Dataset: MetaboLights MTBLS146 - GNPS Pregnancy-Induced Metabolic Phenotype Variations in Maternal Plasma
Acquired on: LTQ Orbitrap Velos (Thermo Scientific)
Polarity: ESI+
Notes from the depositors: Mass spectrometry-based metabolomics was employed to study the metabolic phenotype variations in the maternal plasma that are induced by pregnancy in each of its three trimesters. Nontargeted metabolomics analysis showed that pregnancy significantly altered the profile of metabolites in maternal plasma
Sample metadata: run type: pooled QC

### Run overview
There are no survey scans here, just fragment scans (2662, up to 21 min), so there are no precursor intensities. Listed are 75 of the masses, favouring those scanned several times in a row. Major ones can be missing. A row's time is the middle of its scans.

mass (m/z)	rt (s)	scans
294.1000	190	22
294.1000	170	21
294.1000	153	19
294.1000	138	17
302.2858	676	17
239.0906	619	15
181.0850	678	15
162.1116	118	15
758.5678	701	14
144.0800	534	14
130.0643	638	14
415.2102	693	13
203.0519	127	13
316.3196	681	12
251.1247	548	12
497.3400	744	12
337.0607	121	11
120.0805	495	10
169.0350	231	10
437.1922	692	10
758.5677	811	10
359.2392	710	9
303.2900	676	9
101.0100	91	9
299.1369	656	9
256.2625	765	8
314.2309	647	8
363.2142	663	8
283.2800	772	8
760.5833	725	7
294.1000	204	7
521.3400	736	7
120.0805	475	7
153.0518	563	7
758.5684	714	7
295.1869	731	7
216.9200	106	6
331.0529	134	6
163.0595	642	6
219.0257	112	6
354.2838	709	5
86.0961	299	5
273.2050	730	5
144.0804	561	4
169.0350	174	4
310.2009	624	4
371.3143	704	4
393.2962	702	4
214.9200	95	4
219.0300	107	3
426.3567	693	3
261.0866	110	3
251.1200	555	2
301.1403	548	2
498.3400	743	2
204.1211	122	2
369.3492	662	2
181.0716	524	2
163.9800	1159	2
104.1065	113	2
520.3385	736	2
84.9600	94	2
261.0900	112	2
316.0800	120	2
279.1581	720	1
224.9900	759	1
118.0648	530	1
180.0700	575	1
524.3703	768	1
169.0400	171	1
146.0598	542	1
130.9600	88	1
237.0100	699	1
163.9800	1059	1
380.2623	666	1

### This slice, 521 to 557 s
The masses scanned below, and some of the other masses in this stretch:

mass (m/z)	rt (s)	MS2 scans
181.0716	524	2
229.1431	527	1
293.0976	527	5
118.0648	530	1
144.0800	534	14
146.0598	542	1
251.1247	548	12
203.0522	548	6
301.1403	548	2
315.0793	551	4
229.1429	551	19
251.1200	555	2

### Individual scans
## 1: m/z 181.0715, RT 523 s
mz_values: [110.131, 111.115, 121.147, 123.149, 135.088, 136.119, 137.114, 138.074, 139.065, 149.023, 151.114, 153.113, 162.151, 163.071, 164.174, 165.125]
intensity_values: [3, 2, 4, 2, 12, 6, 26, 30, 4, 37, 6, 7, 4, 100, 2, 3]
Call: Composition C7H9N4O2+; not identified further. This scan alone may not settle the call. Some main peaks are unassigned, so the spectrum may be mixed.

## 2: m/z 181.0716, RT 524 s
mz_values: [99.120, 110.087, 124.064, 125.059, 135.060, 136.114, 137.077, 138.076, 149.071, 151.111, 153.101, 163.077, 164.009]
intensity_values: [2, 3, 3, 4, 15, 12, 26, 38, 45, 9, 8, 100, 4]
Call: Best ion formula, uncertain: C7H9N4O2+. This scan alone may not settle the call. Some main peaks are unassigned, so the spectrum may be mixed.

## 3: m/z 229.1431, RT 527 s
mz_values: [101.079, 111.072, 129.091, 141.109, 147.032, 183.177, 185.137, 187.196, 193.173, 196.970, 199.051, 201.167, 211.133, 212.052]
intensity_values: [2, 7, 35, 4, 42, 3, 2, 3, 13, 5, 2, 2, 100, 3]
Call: Likely formula C12H20O4 ([M+H]+, ion C12H21O4+). This scan alone may not settle the call. Confidence 0.72.
Assigned peaks:
  211.133 C12H19O3+
  129.091 C7H13O2+

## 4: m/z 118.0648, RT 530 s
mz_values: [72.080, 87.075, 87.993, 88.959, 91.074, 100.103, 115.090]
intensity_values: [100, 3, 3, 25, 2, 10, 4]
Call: Best ion formula, uncertain: C8H8N+. This scan alone may not settle the call. Some main peaks are unassigned, so the spectrum may be mixed.

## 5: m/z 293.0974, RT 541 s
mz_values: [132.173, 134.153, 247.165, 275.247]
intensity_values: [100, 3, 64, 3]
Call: Best ion formula, uncertain: C10H17N2O8+. Another ion of the same compound would help confirm this. Some main peaks are unassigned, so the spectrum may be mixed.

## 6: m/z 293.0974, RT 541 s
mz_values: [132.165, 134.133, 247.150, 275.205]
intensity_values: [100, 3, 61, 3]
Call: Best ion formula, uncertain: C10H17N2O8+. Another ion of the same compound would help confirm this. Some main peaks are unassigned, so the spectrum may be mixed.

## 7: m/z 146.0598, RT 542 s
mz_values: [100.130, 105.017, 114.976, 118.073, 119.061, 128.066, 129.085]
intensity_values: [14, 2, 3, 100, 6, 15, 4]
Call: Best ion formula, uncertain: C9H8NO+. This scan alone may not settle the call. Some main peaks are unassigned, so the spectrum may be mixed.

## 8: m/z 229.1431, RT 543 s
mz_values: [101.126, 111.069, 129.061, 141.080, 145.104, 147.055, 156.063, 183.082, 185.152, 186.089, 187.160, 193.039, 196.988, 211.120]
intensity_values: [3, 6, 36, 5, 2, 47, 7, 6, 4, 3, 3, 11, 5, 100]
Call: Composition C12H21O4+; not identified further. This scan alone may not settle the call. Some main peaks are unassigned, so the spectrum may be mixed.

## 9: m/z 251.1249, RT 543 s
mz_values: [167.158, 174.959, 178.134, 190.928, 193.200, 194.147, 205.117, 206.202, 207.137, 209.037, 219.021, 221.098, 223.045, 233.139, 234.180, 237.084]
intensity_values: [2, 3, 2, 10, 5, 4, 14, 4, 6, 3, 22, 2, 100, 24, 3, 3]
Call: Composition C12H20NaO4+; not identified further. Another ion of the same compound would help confirm this. Some main peaks are unassigned, so the spectrum may be mixed.

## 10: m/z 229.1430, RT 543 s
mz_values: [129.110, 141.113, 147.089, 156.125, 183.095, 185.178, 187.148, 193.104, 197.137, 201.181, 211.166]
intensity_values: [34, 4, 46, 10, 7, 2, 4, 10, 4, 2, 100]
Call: Best ion formula, uncertain: C12H21O4+. This scan alone may not settle the call. Some main peaks are unassigned, so the spectrum may be mixed.

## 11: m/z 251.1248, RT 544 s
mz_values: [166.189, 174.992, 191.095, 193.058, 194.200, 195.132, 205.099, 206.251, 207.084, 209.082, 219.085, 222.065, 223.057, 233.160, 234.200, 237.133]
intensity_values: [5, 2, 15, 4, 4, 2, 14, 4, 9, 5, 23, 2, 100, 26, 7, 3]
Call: Best ion formula, uncertain: C12H20NaO4+. Another ion of the same compound would help confirm this. Some main peaks are unassigned, so the spectrum may be mixed.

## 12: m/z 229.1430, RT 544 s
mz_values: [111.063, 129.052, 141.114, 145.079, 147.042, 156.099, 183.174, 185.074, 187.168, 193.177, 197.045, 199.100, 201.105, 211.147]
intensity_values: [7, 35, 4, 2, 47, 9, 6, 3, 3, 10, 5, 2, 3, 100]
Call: Best ion formula, uncertain: C12H21O4+. This scan alone may not settle the call. Some main peaks are unassigned, so the spectrum may be mixed.

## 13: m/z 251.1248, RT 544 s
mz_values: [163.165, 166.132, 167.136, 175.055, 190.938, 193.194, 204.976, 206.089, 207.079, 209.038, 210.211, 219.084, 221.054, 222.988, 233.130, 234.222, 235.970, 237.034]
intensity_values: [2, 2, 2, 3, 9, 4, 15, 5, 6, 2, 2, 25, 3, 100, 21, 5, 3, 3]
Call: Best ion formula, uncertain: C12H20NaO4+. Another ion of the same compound would help confirm this. Some main peaks are unassigned, so the spectrum may be mixed.

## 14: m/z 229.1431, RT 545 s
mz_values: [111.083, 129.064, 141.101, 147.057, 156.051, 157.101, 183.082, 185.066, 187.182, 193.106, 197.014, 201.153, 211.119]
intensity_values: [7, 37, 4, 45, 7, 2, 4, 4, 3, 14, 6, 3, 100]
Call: Composition C12H21O4+; not identified further. This scan alone may not settle the call. Some main peaks are unassigned, so the spectrum may be mixed.

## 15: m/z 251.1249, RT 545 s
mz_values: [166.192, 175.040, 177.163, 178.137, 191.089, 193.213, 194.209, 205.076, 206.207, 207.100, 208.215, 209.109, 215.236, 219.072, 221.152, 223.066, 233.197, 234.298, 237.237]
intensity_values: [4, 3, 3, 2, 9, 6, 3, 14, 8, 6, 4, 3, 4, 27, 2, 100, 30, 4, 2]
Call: Best ion formula, uncertain: C12H20NaO4+. Another ion of the same compound would help confirm this. Some main peaks are unassigned, so the spectrum may be mixed.

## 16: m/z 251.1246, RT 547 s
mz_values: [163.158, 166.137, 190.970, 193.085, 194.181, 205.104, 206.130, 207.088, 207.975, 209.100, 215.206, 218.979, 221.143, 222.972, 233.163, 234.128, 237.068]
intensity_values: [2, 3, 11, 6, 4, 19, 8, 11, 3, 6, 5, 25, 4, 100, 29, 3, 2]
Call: Best ion formula, uncertain: C12H20NaO4+. Another ion of the same compound would help confirm this. Some main peaks are unassigned, so the spectrum may be mixed.

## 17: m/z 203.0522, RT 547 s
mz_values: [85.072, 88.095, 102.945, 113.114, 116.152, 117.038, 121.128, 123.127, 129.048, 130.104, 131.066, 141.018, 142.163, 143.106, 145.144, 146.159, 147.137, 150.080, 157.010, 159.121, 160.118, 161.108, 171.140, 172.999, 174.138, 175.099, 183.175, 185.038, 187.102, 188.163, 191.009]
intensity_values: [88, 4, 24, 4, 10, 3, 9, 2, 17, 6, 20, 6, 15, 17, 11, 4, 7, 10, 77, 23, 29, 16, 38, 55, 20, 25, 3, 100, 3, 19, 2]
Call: Best ion formula, uncertain: C7H8N4NaO2+. Another ion of the same compound would help confirm this. Some main peaks are unassigned, so the spectrum may be mixed.

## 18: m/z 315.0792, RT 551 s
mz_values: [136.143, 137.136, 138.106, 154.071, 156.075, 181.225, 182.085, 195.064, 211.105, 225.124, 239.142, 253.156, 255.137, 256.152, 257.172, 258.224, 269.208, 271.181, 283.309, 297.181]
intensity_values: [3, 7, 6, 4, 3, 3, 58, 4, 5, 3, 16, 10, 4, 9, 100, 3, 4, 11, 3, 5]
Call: Best ion formula, uncertain: C10H16N2NaO8+. This scan alone may not settle the call. Some main peaks are unassigned, so the spectrum may be mixed.

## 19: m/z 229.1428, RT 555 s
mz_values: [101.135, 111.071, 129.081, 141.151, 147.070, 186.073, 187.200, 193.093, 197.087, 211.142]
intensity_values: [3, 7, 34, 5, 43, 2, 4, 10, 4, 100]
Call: Best ion formula, uncertain: C12H21O4+. This scan alone may not settle the call. Some main peaks are unassigned, so the spectrum may be mixed.

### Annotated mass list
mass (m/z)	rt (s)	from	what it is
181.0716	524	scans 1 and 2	probably C7H9N4O2+ (the spectrum may be mixed)
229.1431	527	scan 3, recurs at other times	probably C12H20O4 [M+H]+ (perhaps background, or a peak's tail)
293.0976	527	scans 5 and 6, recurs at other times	tentatively C10H17N2O8+ (the spectrum may be mixed) (perhaps background, or a peak's tail)
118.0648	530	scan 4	tentatively C8H8N+ (the spectrum may be mixed)
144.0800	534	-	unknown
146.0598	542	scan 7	tentatively C9H8NO+ (the spectrum may be mixed)
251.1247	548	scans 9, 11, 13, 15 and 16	probably C12H20NaO4+ (the spectrum may be mixed)
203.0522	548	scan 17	tentatively C7H8N4NaO2+ (the spectrum may be mixed)
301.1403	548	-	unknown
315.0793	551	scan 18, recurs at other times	tentatively C10H16N2NaO8+ (the spectrum may be mixed) (perhaps background, or a peak's tail)
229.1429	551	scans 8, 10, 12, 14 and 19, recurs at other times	probably C12H21O4+ (the spectrum may be mixed) (perhaps background, or a peak's tail)
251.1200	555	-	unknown